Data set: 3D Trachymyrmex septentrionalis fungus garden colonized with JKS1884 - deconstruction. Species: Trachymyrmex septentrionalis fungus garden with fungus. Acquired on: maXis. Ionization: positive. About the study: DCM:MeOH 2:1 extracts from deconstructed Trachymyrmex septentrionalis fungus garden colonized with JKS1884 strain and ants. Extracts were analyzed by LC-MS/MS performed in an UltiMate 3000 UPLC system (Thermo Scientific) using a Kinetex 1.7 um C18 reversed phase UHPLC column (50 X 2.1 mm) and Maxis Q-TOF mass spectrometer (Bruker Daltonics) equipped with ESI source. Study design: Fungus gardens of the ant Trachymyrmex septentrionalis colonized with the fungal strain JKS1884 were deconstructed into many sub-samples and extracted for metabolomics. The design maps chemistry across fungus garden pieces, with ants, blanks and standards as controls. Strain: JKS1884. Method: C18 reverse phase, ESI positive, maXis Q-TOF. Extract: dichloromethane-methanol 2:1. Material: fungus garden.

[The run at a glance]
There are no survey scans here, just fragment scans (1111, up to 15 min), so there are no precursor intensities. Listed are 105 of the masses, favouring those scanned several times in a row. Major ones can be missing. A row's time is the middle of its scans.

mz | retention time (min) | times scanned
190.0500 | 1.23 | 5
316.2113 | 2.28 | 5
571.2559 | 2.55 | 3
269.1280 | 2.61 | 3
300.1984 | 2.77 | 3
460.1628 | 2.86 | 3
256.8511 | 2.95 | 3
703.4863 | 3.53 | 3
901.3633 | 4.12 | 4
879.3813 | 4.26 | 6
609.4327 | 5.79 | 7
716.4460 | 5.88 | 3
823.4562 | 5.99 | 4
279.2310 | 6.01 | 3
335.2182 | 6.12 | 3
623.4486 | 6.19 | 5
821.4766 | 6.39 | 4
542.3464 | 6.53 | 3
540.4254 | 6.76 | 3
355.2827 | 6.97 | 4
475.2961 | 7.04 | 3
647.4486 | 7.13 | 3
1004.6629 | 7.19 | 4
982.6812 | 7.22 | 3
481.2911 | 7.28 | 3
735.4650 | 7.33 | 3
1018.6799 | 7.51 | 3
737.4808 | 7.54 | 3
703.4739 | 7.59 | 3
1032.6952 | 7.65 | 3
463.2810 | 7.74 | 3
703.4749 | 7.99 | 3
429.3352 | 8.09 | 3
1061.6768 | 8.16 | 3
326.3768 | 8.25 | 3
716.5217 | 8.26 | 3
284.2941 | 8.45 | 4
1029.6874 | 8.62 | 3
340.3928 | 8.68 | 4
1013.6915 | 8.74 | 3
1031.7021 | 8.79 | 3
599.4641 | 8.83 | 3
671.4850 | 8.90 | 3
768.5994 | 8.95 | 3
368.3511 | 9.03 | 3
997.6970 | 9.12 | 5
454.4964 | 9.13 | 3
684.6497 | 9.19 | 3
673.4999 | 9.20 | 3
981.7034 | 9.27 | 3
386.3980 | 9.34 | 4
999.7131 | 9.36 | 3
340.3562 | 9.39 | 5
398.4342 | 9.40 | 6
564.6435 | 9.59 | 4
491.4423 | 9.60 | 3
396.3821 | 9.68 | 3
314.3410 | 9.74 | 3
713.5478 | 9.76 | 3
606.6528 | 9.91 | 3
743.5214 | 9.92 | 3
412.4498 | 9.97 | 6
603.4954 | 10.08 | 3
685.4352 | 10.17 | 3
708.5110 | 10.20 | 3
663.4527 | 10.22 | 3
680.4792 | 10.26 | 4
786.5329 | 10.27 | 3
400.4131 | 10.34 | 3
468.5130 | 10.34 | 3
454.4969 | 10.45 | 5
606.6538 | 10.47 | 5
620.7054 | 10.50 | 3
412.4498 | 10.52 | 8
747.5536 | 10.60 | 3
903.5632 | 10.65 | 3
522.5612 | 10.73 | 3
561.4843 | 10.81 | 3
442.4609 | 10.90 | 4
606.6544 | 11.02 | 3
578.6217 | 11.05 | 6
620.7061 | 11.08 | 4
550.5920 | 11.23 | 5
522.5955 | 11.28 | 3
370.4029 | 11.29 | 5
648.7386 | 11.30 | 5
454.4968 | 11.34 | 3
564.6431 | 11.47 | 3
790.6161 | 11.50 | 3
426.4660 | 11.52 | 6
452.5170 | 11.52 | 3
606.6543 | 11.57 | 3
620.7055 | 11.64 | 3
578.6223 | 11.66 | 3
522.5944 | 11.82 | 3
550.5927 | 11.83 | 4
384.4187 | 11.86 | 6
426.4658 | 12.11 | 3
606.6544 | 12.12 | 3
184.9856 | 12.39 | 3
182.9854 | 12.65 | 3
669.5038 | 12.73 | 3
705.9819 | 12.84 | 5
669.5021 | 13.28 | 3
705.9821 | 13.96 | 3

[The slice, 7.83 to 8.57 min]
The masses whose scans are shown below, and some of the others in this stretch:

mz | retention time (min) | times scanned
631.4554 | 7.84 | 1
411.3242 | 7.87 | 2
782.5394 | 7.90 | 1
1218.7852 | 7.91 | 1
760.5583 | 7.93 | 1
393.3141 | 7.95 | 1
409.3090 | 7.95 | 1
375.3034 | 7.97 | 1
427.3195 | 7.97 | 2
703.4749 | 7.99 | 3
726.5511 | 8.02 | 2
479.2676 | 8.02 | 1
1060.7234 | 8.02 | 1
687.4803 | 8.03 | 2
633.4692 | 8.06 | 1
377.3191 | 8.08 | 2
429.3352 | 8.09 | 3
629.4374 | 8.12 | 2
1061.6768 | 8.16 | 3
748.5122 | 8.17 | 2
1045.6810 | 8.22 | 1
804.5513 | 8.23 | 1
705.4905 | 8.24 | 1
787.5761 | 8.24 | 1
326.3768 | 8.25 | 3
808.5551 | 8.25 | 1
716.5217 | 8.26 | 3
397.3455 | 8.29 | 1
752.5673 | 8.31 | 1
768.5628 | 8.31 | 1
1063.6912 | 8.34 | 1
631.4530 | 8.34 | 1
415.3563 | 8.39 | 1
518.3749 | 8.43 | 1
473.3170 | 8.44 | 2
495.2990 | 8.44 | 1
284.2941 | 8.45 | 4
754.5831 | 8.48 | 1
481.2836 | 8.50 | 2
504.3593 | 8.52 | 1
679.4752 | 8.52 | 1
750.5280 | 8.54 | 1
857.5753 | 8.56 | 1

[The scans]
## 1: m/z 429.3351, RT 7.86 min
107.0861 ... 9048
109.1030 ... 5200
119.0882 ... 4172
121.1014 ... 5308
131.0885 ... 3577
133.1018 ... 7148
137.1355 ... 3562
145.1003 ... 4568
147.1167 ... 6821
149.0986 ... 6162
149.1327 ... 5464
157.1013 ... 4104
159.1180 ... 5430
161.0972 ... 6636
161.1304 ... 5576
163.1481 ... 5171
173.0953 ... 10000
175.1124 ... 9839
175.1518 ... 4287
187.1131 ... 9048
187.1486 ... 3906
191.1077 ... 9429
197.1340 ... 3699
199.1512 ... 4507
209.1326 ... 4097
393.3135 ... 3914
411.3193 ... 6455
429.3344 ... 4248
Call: Ion C28H45O3+, likely [M+H]+ of C28H44O3; structure open. Class: Steroids and steroid derivatives.
Peaks: 107.0861 = C8H11+; 121.1014 = C9H13+; 133.1018 = C10H13+; 147.1167 = C11H15+; 149.1327 = C11H17+; 157.1013 = C12H13+; 159.1180 = C12H15+; 161.0972 = C11H13O+; 163.1481 = C12H19+; 175.1124 = C12H15O+; 187.1131 = C13H15O+; 187.1486 = C14H19+; 191.1077 = C12H15O2+; 197.1340 = C15H17+; 209.1326 = C16H17+; 429.3344 = precursor
Candidates for C28H44O3 [M+H]+, with the chance of each: 0.30 Ergosterol peroxide, CC(C)C(C)C=CC(C)C1CCC2C1(C)CCC1C23C=CC2(CC(O)CCC12C)OO3; 0.09 CC(C)CC=CC(C)C1CCC2C1(C)CCC1C23C=CC2(CC(C)(O)CCC12C)OO3; 0.04 CC(C)C(C)C=CC(C)C1CCC2(C)C1CCC1C3(C)CCC(O)CC34C=CC12OO4; 0.57 not listed

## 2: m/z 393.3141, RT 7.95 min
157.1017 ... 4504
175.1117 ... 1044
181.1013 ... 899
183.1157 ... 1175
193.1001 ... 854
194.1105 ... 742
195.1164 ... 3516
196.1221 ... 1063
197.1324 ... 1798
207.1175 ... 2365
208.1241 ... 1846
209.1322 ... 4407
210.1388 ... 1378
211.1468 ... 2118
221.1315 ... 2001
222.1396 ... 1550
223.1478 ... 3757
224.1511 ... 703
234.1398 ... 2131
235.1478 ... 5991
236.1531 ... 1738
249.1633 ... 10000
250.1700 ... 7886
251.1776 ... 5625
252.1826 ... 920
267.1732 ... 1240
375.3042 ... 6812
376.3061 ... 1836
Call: Ion formula probably C28H41O+.
Peaks: 157.1017 = C12H13+; 175.1117 = C12H15O+; 181.1013 = C14H13+; 195.1164 = C15H15+; 197.1324 = C15H17+; 207.1175 = C16H15+; 209.1322 = C16H17+; 223.1478 = C17H19+; 234.1398 = C18H18+•; 235.1478 = C18H19+; 249.1633 = C19H21+; 375.3042 = C28H39+ loss of H2O

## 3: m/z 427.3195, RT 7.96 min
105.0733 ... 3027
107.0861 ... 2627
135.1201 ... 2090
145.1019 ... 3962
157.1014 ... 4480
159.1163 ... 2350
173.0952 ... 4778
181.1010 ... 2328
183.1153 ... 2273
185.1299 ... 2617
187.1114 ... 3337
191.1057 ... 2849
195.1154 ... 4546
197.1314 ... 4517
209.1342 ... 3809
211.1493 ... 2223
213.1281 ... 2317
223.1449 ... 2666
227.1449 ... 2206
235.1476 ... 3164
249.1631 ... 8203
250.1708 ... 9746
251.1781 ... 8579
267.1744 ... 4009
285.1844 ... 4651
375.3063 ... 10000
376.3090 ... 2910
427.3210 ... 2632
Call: The ion is C28H43O3+. A better scan would help confirm this.

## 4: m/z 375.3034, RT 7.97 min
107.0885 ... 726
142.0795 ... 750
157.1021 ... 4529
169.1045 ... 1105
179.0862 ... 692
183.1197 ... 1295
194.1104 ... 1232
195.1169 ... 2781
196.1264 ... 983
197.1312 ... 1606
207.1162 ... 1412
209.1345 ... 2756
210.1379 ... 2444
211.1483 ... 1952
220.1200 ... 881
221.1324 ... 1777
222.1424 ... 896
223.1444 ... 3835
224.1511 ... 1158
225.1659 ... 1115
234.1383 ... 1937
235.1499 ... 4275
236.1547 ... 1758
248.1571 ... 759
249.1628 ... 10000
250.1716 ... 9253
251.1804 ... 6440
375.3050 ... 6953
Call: The ion is C28H39+. A better scan would help confirm this.
Peaks: 157.1021 = C12H13+; 179.0862 = C14H11+; 194.1104 = C15H14+•; 195.1169 = C15H15+; 211.1483 = C16H19+; 221.1324 = C17H17+; 235.1499 = C18H19+; 250.1716 = C19H22+•; 251.1804 = C19H23+; 375.3050 = precursor

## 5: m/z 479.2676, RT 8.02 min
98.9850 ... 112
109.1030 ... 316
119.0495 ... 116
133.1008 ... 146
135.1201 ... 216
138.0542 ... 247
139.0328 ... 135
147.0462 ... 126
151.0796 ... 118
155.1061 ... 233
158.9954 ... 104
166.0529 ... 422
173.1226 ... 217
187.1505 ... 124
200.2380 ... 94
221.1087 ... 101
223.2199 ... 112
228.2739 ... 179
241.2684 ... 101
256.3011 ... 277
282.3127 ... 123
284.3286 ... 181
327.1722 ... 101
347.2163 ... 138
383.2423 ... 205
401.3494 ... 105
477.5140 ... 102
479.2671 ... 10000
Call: Ion formula probably C28H41NaO3P+. This ion alone may not settle the call.

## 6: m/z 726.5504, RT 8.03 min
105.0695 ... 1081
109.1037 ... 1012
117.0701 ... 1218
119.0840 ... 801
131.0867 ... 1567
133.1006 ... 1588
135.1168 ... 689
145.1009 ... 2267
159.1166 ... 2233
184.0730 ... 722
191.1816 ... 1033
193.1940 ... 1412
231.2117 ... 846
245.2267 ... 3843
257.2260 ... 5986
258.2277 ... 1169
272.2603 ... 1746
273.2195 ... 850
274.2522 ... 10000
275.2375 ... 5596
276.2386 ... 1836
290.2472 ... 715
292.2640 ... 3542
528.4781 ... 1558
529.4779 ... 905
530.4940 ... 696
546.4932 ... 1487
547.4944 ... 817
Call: Ion C41H76NO9+, likely [M+H]+ of C41H75NO9; structure open. Class: Sphingolipids.
Peaks: 105.0695 = C8H9+; 117.0701 = C9H9+; 131.0867 = C10H11+; 133.1006 = C10H13+; 135.1168 = C10H15+; 145.1009 = C11H13+; 159.1166 = C12H15+; 231.2117 = C17H27+; 245.2267 = C18H29+; 257.2260 = C19H29+; 272.2603 = C16H34NO2+; 275.2375 = C19H31O+; 290.2472 = C19H32NO+; 292.2640 = C19H34NO+; 528.4781 = C35H62NO2+; 529.4779 = C39H61+; 530.4940 = C35H64NO2+; 547.4944 = C32H67O6+

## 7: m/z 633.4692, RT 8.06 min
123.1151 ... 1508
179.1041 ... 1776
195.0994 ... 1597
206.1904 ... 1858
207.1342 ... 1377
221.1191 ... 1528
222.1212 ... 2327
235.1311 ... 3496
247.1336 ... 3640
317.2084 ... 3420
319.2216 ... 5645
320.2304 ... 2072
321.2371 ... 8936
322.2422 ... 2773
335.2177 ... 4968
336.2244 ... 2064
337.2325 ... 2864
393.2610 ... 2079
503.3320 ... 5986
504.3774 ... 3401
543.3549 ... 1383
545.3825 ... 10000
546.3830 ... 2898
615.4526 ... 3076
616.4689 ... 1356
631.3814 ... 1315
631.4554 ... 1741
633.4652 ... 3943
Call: Ion formula probably C36H66NaO7+. The call may need more than this one scan.

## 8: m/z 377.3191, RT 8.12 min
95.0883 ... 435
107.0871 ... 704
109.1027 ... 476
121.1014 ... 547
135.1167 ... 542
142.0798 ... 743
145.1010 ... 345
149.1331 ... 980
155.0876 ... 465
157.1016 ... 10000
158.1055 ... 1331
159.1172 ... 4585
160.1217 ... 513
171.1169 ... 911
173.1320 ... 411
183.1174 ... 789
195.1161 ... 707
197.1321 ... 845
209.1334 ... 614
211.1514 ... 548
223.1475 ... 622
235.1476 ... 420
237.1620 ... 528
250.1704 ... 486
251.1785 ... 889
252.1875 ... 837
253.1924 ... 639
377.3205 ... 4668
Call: Ion formula probably C28H41+.
Peaks: 121.1014 = C9H13+; 135.1167 = C10H15+; 149.1331 = C11H17+; 157.1016 = C12H13+; 159.1172 = C12H15+; 171.1169 = C13H15+; 183.1174 = C14H15+; 197.1321 = C15H17+; 209.1334 = C16H17+; 235.1476 = C18H19+; 377.3205 = precursor

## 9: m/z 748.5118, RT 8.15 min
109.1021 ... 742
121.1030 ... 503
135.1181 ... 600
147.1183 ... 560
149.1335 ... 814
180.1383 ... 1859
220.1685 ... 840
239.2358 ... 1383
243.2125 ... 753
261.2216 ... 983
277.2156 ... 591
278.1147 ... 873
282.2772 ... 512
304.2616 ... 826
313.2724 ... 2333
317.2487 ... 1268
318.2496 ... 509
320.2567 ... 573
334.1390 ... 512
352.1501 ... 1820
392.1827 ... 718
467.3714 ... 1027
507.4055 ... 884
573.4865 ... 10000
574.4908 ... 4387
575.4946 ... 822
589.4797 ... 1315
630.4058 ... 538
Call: Ion C39H75NO10P+, likely [M+H]+ of C39H74NO10P; structure open. Class: Glycerophospholipids.
Peaks: 109.1021 = C8H13+; 135.1181 = C10H15+; 149.1335 = C11H17+; 180.1383 = C11H18NO+; 243.2125 = C18H27+; 261.2216 = C18H29O+; 277.2156 = C18H29O2+; 278.1147 = C11H21NO5P+; 317.2487 = C21H33O2+; 392.1827 = C17H31NO7P+; 507.4055 = C31H55O5+; 573.4865 = C37H65O4+; 589.4797 = C37H66O3P+

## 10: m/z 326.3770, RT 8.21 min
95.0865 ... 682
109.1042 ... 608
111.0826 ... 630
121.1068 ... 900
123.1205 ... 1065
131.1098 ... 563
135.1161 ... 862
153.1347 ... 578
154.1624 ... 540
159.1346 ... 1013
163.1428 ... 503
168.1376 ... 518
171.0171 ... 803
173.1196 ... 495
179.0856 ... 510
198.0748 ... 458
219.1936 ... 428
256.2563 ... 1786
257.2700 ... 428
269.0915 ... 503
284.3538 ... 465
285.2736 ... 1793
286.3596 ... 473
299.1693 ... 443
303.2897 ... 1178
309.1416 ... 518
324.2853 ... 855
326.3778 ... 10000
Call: Ion formula probably C22H48N+.

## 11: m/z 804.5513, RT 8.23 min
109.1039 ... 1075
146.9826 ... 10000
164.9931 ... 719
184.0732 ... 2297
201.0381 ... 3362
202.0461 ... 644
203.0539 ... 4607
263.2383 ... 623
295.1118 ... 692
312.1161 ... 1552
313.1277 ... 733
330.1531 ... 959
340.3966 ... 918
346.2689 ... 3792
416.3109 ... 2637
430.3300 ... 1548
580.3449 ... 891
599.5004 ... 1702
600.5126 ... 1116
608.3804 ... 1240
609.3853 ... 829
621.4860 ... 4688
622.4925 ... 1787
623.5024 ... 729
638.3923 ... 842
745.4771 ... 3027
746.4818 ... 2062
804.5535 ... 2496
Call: Ion formula probably C46H79NO8P+.

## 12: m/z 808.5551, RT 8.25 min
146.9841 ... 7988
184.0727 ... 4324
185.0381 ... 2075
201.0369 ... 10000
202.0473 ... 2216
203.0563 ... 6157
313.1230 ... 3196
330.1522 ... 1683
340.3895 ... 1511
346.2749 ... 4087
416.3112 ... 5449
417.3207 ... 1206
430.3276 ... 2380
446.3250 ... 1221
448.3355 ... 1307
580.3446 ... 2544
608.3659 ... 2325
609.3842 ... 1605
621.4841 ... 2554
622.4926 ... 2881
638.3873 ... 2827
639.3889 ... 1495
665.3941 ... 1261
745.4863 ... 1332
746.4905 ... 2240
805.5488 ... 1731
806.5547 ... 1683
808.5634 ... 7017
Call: No annotation.

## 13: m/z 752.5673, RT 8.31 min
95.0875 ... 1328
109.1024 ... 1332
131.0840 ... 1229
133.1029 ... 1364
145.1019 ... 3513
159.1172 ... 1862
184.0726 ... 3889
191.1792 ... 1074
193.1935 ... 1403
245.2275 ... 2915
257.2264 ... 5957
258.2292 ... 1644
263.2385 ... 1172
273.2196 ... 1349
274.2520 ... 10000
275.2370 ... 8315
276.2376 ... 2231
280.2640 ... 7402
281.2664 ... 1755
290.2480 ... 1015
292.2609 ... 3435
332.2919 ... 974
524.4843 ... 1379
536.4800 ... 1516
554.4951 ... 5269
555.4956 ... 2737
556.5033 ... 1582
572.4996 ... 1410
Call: Fragments with one fitting formula: 159.1172 C12H15+, 145.1019 C11H13+, 109.1024 C8H13+.

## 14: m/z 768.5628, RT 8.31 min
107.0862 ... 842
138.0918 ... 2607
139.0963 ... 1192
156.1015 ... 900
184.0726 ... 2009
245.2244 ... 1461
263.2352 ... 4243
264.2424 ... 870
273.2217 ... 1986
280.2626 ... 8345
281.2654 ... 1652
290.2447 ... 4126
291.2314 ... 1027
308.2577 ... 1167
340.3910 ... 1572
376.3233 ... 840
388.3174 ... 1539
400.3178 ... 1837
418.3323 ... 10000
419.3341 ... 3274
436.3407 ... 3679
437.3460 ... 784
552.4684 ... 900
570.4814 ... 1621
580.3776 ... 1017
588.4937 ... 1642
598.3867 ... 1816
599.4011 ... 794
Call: Fragments with one fitting formula: 107.0862 C8H11+.

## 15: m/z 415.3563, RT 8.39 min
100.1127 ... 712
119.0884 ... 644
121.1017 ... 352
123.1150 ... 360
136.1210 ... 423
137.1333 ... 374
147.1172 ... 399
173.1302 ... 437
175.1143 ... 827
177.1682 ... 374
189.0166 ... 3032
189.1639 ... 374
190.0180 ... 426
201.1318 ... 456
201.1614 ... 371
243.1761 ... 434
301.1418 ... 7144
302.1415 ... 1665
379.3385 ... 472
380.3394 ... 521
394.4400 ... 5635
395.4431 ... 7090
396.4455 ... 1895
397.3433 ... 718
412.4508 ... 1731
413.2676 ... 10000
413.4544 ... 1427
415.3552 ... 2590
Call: The ion is C28H47O2+. A better scan would help confirm this. Some main peaks are unassigned, so the spectrum may be mixed.

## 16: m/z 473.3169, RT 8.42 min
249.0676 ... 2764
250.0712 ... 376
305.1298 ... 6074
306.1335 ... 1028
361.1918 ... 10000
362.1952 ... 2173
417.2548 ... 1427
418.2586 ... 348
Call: Ion C29H46O3P+, likely [M+H]+ of C29H45O3P; structure open.

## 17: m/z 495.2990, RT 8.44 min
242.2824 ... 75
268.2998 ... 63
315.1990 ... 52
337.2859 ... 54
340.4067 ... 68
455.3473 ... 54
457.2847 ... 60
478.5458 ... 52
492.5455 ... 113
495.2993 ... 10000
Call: Elutes with scan 16, and together they fit one molecule, C29H45O3P, as [M+H]+ there and [M+Na]+ here. So this ion is probably C29H45NaO3P+.

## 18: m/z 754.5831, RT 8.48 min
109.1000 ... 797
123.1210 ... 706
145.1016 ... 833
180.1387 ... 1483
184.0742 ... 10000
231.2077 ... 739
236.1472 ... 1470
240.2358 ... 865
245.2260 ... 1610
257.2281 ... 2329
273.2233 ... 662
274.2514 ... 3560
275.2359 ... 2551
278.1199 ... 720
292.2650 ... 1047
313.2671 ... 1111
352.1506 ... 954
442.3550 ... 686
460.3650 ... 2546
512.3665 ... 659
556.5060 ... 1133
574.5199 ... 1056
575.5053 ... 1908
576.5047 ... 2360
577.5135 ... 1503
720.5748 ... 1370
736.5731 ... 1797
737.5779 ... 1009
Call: Precursor loses C6H12O6 to 574.5199. Fragments with one fitting formula: 145.1016 C11H13+.

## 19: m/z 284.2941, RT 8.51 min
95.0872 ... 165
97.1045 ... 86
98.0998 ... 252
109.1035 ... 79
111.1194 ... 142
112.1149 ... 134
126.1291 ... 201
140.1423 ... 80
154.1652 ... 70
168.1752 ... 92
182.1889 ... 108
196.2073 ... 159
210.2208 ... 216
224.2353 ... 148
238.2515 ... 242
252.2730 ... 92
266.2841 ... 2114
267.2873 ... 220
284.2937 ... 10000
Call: Precursor loses H2O to 266.2841. Candidate ion formulas, none certain: C18H38NO+, score 0.83. The first would be C18H37NO as [M+H]+. Under C18H38NO+: assigned ions: 266.2841 C18H36N+, 196.2073 C13H26N+, 168.1752 C11H22N+, 126.1291 C8H16N+.

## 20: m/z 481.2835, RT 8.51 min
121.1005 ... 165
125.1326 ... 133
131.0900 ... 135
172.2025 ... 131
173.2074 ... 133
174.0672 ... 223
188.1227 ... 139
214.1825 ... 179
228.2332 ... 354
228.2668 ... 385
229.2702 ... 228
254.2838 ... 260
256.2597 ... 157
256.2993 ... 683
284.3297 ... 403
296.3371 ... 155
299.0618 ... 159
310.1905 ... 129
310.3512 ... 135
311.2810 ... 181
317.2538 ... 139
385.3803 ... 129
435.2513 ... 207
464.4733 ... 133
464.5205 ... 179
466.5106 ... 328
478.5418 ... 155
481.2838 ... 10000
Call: The ion is C28H43NaO3P+. This ion alone may not settle the call.

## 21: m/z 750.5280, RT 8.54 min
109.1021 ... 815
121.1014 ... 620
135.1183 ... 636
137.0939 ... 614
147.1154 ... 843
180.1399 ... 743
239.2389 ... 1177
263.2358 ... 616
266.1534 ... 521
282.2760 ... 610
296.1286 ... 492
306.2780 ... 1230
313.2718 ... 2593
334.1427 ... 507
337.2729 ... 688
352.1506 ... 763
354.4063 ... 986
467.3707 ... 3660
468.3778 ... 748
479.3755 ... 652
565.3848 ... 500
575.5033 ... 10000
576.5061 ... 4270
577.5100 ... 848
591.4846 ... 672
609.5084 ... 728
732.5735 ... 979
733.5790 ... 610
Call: Ion formula probably C39H77NO10P+.
Peaks: 109.1021 = C8H13+; 121.1014 = C9H13+; 135.1183 = C10H15+; 180.1399 = C11H18NO+; 239.2389 = C16H31O+; 296.1286 = C18H18NO3+; 334.1427 = C14H25NO6P+; 479.3755 = C29H51O5+; 575.5033 = C37H67O4+; 609.5084 = C37H69O6+

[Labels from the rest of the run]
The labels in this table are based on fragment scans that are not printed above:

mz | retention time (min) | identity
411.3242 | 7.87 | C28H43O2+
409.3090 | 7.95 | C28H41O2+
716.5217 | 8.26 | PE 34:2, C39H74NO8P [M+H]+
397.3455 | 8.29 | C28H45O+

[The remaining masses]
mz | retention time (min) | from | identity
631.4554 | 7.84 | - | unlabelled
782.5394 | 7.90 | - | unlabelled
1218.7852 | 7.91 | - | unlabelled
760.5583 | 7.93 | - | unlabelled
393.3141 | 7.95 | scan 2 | tentatively C28H41O+
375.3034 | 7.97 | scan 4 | probably C28H39+
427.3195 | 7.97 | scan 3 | probably C28H43O3+
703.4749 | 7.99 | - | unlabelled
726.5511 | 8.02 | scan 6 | probably C41H75NO9 [M+H]+
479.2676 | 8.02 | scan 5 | tentatively C28H41NaO3P+
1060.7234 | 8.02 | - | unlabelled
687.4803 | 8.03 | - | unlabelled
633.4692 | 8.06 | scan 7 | tentatively C36H66NaO7+
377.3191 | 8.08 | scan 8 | tentatively C28H41+
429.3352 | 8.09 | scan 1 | probably C28H44O3 [M+H]+
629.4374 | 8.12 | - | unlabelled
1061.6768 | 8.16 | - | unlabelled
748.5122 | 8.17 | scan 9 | probably C39H74NO10P [M+H]+
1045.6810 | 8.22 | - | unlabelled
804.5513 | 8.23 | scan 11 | tentatively C46H79NO8P+
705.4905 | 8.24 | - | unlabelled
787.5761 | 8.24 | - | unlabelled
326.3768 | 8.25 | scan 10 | tentatively C22H48N+
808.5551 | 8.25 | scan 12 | unlabelled
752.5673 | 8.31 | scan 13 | unlabelled
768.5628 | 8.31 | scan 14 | unlabelled
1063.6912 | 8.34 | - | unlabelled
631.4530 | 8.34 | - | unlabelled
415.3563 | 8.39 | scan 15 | probably C28H47O2+ (the spectrum may be mixed)
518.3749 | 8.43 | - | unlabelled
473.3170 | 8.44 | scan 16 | probably C29H45O3P [M+H]+
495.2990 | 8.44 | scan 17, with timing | probably [M+Na]+ of the molecule that gives 473.3170 (C29H45O3P)
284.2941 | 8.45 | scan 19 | unlabelled
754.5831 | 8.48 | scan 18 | unlabelled
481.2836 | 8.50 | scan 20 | probably C28H43NaO3P+
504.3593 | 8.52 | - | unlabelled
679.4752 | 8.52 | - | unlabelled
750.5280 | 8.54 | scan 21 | tentatively C39H77NO10P+
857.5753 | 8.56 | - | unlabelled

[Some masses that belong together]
- At 8.44 min, 2 masses probably come from one molecule, C29H45O3P: 473.3170 [M+H]+ and 495.2990 [M+Na]+.